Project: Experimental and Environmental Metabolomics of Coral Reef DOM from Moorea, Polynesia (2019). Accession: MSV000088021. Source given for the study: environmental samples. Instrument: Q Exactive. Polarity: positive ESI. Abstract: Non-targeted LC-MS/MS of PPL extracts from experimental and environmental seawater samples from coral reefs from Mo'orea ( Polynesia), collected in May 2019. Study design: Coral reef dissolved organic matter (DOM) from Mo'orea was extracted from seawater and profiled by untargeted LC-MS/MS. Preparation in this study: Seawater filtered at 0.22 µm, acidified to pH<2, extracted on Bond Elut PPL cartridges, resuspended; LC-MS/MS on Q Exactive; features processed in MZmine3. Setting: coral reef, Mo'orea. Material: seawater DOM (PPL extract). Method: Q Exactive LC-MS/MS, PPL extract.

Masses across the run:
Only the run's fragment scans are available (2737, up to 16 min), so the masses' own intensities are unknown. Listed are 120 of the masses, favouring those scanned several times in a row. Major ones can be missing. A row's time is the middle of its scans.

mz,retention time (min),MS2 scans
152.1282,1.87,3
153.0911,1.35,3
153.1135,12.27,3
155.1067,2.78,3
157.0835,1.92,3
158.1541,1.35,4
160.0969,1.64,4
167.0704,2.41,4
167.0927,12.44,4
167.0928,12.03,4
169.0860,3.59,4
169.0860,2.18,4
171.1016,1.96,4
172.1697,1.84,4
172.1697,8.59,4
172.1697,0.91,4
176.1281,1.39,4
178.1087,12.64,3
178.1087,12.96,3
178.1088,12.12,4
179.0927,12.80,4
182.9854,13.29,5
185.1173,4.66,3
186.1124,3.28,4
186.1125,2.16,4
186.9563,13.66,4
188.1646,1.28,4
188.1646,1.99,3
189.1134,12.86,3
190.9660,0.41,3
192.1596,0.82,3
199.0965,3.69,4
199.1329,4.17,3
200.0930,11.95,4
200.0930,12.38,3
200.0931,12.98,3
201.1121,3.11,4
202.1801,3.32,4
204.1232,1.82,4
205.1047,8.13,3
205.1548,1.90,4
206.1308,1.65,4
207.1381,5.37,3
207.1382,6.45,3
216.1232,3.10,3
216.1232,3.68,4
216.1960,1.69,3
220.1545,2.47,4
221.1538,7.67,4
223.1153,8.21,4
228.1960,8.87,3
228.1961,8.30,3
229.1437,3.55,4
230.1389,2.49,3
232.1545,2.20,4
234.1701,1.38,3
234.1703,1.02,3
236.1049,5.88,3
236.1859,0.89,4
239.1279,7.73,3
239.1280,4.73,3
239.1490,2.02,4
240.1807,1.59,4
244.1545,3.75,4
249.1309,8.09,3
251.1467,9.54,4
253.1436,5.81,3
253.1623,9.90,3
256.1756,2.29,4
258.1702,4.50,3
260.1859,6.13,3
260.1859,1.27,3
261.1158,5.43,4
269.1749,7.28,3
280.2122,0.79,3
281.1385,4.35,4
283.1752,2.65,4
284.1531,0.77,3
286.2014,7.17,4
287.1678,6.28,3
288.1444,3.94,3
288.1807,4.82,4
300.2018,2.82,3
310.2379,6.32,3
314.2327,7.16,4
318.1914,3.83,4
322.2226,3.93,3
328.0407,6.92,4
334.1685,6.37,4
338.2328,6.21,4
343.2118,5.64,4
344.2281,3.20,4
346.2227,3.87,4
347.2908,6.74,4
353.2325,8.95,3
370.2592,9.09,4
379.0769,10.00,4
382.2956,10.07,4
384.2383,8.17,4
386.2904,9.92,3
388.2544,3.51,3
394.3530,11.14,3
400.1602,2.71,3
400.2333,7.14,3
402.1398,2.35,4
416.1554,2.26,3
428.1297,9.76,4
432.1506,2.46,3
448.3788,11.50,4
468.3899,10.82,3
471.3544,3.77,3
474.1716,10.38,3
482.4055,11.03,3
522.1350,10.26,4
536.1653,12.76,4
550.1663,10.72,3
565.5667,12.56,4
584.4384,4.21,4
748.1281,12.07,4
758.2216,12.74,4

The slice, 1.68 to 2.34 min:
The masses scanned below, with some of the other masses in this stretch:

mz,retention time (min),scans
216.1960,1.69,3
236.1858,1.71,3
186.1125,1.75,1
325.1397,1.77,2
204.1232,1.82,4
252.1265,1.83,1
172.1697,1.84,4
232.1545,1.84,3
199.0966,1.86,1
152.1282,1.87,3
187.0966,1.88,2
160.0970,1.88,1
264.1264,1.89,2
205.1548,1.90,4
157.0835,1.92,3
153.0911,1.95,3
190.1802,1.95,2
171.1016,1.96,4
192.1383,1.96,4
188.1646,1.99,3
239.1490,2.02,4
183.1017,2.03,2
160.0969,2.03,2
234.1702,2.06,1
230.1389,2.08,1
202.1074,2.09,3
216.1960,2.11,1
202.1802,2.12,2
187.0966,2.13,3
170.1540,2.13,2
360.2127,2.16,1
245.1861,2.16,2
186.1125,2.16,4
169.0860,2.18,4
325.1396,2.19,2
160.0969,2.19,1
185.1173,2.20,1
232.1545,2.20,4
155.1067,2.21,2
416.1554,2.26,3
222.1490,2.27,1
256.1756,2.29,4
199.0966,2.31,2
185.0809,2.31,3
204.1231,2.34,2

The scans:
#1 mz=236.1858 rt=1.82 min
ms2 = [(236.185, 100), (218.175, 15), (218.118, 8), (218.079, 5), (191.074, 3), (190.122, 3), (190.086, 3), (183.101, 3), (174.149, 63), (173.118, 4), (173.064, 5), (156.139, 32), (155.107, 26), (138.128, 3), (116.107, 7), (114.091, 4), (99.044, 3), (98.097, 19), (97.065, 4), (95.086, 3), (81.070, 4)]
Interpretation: Composition C11H26NO4+; not identified further. (p = 1.00).
Annotated peaks:
  81.070: C6H9+
  95.086: C7H11+
  97.065: C6H9O+
  98.097: C6H12N+
  99.044: C5H7O2+
  114.091: C6H12NO+
  116.107: C6H14NO+
  138.128: C9H16N+
  155.107: C9H15O2+
  156.139: C9H18NO+
  173.118: C9H17O3+
  174.149: C9H20NO2+
  218.175: C11H24NO3+
  236.185: C11H26NO4+ (precursor)

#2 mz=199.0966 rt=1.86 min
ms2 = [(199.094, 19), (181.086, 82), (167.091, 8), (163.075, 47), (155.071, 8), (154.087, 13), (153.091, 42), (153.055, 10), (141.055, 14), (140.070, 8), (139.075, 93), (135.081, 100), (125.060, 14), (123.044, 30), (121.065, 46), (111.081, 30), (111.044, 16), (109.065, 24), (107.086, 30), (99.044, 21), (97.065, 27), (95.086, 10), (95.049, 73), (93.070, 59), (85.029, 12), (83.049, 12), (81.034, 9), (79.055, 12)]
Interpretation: Composition C10H15O4+; not identified further. (p = 1.00).
Annotated peaks:
  79.055: C6H7+
  81.034: C5H5O+
  83.049: C5H7O+
  85.029: C4H5O2+
  93.070: C7H9+
  95.049: C6H7O+
  95.086: C7H11+
  97.065: C6H9O+
  99.044: C5H7O2+
  107.086: C8H11+
  109.065: C7H9O+
  111.044: C6H7O2+
  111.081: C7H11O+
  121.065: C8H9O+
  123.044: C7H7O2+
  125.060: C7H9O2+
  135.081: C9H11O+
  139.075: C8H11O2+
  141.055: C7H9O3+
  153.055: C8H9O3+
  153.091: C9H13O2+
  155.071: C8H11O3+
  163.075: C10H11O2+
  181.086: C10H13O3+

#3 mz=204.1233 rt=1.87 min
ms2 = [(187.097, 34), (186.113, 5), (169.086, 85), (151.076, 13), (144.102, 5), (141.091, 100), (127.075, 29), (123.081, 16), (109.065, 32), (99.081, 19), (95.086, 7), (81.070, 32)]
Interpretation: Composition C9H18NO4+; not identified further. (p = 1.00).
Annotated peaks:
  81.070: C6H9+
  95.086: C7H11+
  99.081: C6H11O+
  109.065: C7H9O+
  127.075: C7H11O2+
  141.091: C8H13O2+
  151.076: C9H11O2+
  169.086: C9H13O3+
  186.113: C9H16NO3+
  187.097: C9H15O4+

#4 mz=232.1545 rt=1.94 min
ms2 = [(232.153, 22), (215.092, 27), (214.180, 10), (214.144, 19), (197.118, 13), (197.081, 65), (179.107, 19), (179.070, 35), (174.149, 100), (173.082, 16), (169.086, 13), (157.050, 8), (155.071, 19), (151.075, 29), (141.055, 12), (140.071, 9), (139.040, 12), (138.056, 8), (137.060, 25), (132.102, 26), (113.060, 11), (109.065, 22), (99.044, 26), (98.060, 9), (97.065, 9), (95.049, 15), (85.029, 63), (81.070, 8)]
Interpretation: Composition C11H22NO4+; not identified further. (p = 0.98).
Annotated peaks:
  81.070: C6H9+
  85.029: C4H5O2+
  95.049: C6H7O+
  97.065: C6H9O+
  98.060: C5H8NO+
  99.044: C5H7O2+
  109.065: C7H9O+
  113.060: C6H9O2+
  132.102: C6H14NO2+
  137.060: C8H9O2+
  151.075: C9H11O2+
  155.071: C8H11O3+
  169.086: C9H13O3+
  173.082: C8H13O4+
  174.149: C9H20NO2+
  179.107: C11H15O2+
  197.118: C11H17O3+
  214.144: C11H20NO3+
  232.153: C11H22NO4+ (precursor)

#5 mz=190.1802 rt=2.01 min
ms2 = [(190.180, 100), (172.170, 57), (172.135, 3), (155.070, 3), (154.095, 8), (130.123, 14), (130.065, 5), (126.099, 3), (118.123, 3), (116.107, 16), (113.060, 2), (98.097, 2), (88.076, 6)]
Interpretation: Composition C10H24NO2+; not identified further. (p = 1.00).
Annotated peaks:
  88.076: C4H10NO+
  98.097: C6H12N+
  116.107: C6H14NO+
  118.123: C6H16NO+
  130.123: C7H16NO+
  172.170: C10H22NO+
  190.180: C10H24NO2+ (precursor)

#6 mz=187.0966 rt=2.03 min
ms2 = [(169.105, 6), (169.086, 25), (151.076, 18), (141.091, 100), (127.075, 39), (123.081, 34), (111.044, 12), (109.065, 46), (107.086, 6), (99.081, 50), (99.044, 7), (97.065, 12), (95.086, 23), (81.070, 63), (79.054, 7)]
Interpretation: Composition C9H15O4+; not identified further. (p = 1.00).
Annotated peaks:
  79.054: C6H7+
  81.070: C6H9+
  95.086: C7H11+
  97.065: C6H9O+
  99.044: C5H7O2+
  99.081: C6H11O+
  107.086: C8H11+
  109.065: C7H9O+
  111.044: C6H7O2+
  127.075: C7H11O2+
  141.091: C8H13O2+
  151.076: C9H11O2+
  169.086: C9H13O3+

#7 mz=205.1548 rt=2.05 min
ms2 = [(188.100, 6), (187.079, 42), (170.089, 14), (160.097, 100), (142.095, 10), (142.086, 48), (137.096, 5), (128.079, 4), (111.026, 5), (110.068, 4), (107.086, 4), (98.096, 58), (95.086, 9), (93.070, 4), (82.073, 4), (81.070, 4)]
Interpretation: Composition C9H21N2O3+; not identified further. (p = 1.00).
Annotated peaks:
  81.070: C6H9+
  93.070: C7H9+
  95.086: C7H11+
  98.096: C6H12N+
  107.086: C8H11+
  142.086: C7H12NO2+
  160.097: C7H14NO3+

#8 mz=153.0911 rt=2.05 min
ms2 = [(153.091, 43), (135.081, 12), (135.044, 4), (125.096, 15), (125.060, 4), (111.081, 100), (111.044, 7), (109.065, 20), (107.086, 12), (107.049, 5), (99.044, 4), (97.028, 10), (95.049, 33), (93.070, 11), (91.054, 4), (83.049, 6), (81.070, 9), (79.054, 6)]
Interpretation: Composition C9H13O2+; not identified further. (p = 1.00).
Annotated peaks:
  79.054: C6H7+
  81.070: C6H9+
  83.049: C5H7O+
  91.054: C7H7+
  93.070: C7H9+
  95.049: C6H7O+
  97.028: C5H5O2+
  99.044: C5H7O2+
  107.049: C7H7O+
  107.086: C8H11+
  109.065: C7H9O+
  111.044: C6H7O2+
  111.081: C7H11O+
  125.060: C7H9O2+
  125.096: C8H13O+
  135.081: C9H11O+
  153.091: C9H13O2+ (precursor)

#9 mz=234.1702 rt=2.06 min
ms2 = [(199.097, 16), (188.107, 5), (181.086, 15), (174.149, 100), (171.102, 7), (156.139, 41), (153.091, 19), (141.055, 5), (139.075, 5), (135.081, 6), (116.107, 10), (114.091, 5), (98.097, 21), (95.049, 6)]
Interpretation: Composition C11H24NO4+; not identified further. (p = 1.00).
Annotated peaks:
  95.049: C6H7O+
  98.097: C6H12N+
  114.091: C6H12NO+
  116.107: C6H14NO+
  135.081: C9H11O+
  139.075: C8H11O2+
  153.091: C9H13O2+
  156.139: C9H18NO+
  171.102: C9H15O3+
  174.149: C9H20NO2+

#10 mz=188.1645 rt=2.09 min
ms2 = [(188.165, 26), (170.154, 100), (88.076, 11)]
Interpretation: Ion C10H22NO2+, likely [M+H]+ of C10H21NO2; structure open. (p = 0.85).
Annotated peaks:
  88.076: C4H10NO+
  170.154: C10H20NO+
  188.165: C10H22NO2+ (precursor)

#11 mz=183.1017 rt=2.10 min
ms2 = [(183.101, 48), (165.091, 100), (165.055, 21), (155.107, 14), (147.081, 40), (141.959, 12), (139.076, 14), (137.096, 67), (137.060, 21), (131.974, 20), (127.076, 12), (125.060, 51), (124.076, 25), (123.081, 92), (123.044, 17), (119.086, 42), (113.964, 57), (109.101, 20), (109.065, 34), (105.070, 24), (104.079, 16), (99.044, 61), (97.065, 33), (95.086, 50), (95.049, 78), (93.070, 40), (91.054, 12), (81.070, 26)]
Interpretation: Composition C10H15O3+; not identified further. (p = 1.00).
Annotated peaks:
  81.070: C6H9+
  91.054: C7H7+
  93.070: C7H9+
  95.049: C6H7O+
  95.086: C7H11+
  97.065: C6H9O+
  99.044: C5H7O2+
  105.070: C8H9+
  109.065: C7H9O+
  109.101: C8H13+
  119.086: C9H11+
  123.044: C7H7O2+
  125.060: C7H9O2+
  127.076: C7H11O2+
  137.060: C8H9O2+
  137.096: C9H13O+
  139.076: C8H11O2+
  147.081: C10H11O+
  155.107: C9H15O2+
  165.091: C10H13O2+
  183.101: C10H15O3+ (precursor)

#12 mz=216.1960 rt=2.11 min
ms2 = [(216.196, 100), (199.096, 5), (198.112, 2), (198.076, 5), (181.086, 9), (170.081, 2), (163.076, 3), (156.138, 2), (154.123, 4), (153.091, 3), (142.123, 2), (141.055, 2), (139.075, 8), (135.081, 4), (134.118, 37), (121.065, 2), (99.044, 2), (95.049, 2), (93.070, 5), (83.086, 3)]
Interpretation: Ion C12H26NO2+, likely [M+H]+ of C12H25NO2; structure open. (p = 0.95).
Annotated peaks:
  83.086: C6H11+
  93.070: C7H9+
  95.049: C6H7O+
  99.044: C5H7O2+
  134.118: C6H16NO2+
  142.123: C8H16NO+
  154.123: C9H16NO+
  156.138: C9H18NO+
  216.196: C12H26NO2+ (precursor)

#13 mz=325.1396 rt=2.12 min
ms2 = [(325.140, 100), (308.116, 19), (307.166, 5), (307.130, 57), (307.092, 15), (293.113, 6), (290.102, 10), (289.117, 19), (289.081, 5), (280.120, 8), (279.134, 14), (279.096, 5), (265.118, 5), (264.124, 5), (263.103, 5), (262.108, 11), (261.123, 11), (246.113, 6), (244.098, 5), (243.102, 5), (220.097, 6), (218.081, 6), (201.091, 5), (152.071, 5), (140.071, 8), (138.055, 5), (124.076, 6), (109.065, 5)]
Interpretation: Composition C15H21N2O6+; not identified further. (p = 0.99).
Annotated peaks:
  109.065: C7H9O+
  124.076: C7H10NO+
  138.055: C7H8NO2+
  140.071: C7H10NO2+
  152.071: C8H10NO2+
  201.091: C13H13O2+
  218.081: C12H12NO3+
  220.097: C12H14NO3+
  244.098: C14H14NO3+
  246.113: C14H16NO3+
  261.123: C14H17N2O3+
  262.108: C14H16NO4+
  263.103: C13H15N2O4+
  264.124: C14H18NO4+
  265.118: C13H17N2O4+
  279.134: C14H19N2O4+
  290.102: C15H16NO5+
  293.113: C14H17N2O5+
  307.130: C15H19N2O5+
  325.140: C15H21N2O6+ (precursor)

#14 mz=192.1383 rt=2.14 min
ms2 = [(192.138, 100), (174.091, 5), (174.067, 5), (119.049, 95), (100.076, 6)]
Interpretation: Composition C12H18NO+; not identified further. (p = 1.00). Class: Benzene and substituted derivatives.
Annotated peaks:
  100.076: C5H10NO+
  119.049: C8H7O+
  192.138: C12H18NO+ (precursor)

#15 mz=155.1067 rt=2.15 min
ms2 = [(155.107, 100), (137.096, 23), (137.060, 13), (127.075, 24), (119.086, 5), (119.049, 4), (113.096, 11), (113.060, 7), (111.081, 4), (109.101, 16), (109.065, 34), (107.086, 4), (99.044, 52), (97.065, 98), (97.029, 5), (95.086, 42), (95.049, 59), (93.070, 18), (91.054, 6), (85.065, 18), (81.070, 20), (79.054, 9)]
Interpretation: Composition C9H15O2+; not identified further. May be an in-source fragment. (p = 1.00).
Annotated peaks:
  79.054: C6H7+
  81.070: C6H9+
  85.065: C5H9O+
  91.054: C7H7+
  93.070: C7H9+
  95.049: C6H7O+
  95.086: C7H11+
  97.029: C5H5O2+
  97.065: C6H9O+
  99.044: C5H7O2+
  107.086: C8H11+
  109.065: C7H9O+
  109.101: C8H13+
  111.081: C7H11O+
  113.060: C6H9O2+
  113.096: C7H13O+
  119.086: C9H11+
  127.075: C7H11O2+
  137.096: C9H13O+
  155.107: C9H15O2+ (precursor)

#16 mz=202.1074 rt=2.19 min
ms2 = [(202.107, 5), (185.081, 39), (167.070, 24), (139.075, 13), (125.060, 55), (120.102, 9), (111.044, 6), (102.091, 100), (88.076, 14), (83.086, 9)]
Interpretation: Composition C9H16NO4+; not identified further. (p = 1.00).
Annotated peaks:
  83.086: C6H11+
  111.044: C6H7O2+
  125.060: C7H9O2+
  139.075: C8H11O2+
  167.070: C9H11O3+
  185.081: C9H13O4+
  202.107: C9H16NO4+ (precursor)

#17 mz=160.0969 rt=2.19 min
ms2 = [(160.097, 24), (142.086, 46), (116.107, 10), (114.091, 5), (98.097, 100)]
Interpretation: Ion C7H14NO3+, likely [M+H]+ of C7H13NO3; structure open. (p = 0.93).
Annotated peaks:
  98.097: C6H12N+
  114.091: C6H12NO+
  116.107: C6H14NO+
  142.086: C7H12NO2+
  160.097: C7H14NO3+ (precursor)
Structure candidates for C7H13NO3 [M+H]+, most likely first:
  7-amino-3-oxoheptanoic acid, NCCCCC(=O)CC(=O)O (0.10)
  none of these (0.90)

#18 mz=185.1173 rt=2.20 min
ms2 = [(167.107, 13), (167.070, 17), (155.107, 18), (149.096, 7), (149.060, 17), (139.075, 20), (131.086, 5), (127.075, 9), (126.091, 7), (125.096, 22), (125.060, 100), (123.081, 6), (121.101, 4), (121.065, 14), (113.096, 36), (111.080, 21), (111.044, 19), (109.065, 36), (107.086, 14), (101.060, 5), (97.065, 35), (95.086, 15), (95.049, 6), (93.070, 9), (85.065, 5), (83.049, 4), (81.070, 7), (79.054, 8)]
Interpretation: Ion C10H17O3+, likely [M+H]+ of C10H16O3; structure open. (p = 0.80).
Annotated peaks:
  79.054: C6H7+
  81.070: C6H9+
  83.049: C5H7O+
  85.065: C5H9O+
  93.070: C7H9+
  95.049: C6H7O+
  95.086: C7H11+
  97.065: C6H9O+
  101.060: C5H9O2+
  107.086: C8H11+
  109.065: C7H9O+
  111.044: C6H7O2+
  111.080: C7H11O+
  113.096: C7H13O+
  121.065: C8H9O+
  125.060: C7H9O2+
  125.096: C8H13O+
  127.075: C7H11O2+
  131.086: C10H11+
  139.075: C8H11O2+
  149.096: C10H13O+
  155.107: C9H15O2+
  167.107: C10H15O2+

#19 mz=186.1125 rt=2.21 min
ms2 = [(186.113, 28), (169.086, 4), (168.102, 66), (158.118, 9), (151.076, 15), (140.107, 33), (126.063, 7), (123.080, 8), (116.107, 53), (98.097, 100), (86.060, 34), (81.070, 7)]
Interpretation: Composition C9H16NO3+; not identified further. (p = 0.99).
Annotated peaks:
  81.070: C6H9+
  86.060: C4H8NO+
  98.097: C6H12N+
  116.107: C6H14NO+
  140.107: C8H14NO+
  151.076: C9H11O2+
  158.118: C8H16NO2+
  168.102: C9H14NO2+
  169.086: C9H13O3+
  186.113: C9H16NO3+ (precursor)

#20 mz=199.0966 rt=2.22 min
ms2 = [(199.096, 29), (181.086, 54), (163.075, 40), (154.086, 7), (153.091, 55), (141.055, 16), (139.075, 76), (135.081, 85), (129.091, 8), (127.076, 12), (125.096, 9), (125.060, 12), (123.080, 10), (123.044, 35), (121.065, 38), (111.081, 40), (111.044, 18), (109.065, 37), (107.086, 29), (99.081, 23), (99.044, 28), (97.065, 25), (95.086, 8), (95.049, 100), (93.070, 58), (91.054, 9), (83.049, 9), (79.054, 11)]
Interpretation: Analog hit: 7,8-dihydroxy-3,5,7-trimethyl-8,8a-dihydro-1H-isochromen-6(7H)-one | CC1=CC2=C(C)C(=O)C(C)(O)C(O)C2CO1 | [M+H]+ | delta -26.0157 | -C2H2. So [M+H]+ of C10H14O4. The link is tentative.
Annotated peaks:
  79.054: C6H7+
  83.049: C5H7O+
  91.054: C7H7+
  93.070: C7H9+
  95.049: C6H7O+
  97.065: C6H9O+
  107.086: C8H11+
  109.065: C7H9O+
  111.081: C7H11O+
  121.065: C8H9O+
  123.044: C7H7O2+
  125.096: C8H13O+
  135.081: C9H11O+
  139.075: C8H11O2+
  153.091: C9H13O2+
  163.075: C10H11O2+
  181.086: C10H13O3+
  199.096: C10H15O4+ (precursor)

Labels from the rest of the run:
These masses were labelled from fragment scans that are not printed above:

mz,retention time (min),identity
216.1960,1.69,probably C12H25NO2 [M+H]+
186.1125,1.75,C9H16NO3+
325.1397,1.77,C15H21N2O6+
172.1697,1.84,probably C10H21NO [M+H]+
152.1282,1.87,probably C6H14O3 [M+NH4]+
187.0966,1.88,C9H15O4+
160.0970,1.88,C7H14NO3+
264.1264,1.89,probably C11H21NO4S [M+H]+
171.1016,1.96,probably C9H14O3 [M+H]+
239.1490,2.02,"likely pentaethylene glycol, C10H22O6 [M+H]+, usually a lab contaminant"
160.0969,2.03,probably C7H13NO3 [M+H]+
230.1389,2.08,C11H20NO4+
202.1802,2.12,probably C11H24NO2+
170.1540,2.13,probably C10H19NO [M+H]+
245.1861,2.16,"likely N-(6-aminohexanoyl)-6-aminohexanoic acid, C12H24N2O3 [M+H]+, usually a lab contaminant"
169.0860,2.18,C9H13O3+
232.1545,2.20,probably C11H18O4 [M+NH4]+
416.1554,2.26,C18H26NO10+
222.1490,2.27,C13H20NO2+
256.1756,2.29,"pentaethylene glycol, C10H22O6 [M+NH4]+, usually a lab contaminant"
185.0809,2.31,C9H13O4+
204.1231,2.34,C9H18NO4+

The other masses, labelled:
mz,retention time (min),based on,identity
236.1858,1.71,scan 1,C11H26NO4+
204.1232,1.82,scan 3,C9H18NO4+
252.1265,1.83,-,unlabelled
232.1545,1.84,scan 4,C11H22NO4+
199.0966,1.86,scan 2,C10H15O4+
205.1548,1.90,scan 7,C9H21N2O3+
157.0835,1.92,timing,probably [M+Na]+ of the molecule that gives 152.1282 (C6H14O3)
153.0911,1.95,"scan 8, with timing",probably [M+H-H2O]+ of the molecule that gives 171.1016 (C9H14O3)
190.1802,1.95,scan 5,C10H24NO2+
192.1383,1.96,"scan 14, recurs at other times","C12H18NO+ (perhaps background, or a peak's tail)"
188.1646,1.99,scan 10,probably C10H21NO2 [M+H]+
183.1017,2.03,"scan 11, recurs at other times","C10H15O3+ (perhaps background, or a peak's tail)"
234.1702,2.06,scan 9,C11H24NO4+
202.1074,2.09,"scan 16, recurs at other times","C9H16NO4+ (perhaps background, or a peak's tail)"
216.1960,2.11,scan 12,probably C12H25NO2 [M+H]+
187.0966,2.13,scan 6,C9H15O4+
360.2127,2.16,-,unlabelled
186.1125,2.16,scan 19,C9H16NO3+
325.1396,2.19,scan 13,C15H21N2O6+
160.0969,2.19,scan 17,probably C7H13NO3 [M+H]+
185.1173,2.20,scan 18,probably C10H16O3 [M+H]+
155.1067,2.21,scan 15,C9H15O2+
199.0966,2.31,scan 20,probably C10H14O4 [M+H]+

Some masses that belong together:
- At 1.87 min, 2 masses probably come from one molecule, C6H14O3: 152.1282 [M+NH4]+ and 157.0835 [M+Na]+.
- At 1.96 min, 2 masses probably come from one molecule, C9H14O3: 171.1016 [M+H]+ and 153.0911 [M+H-H2O]+.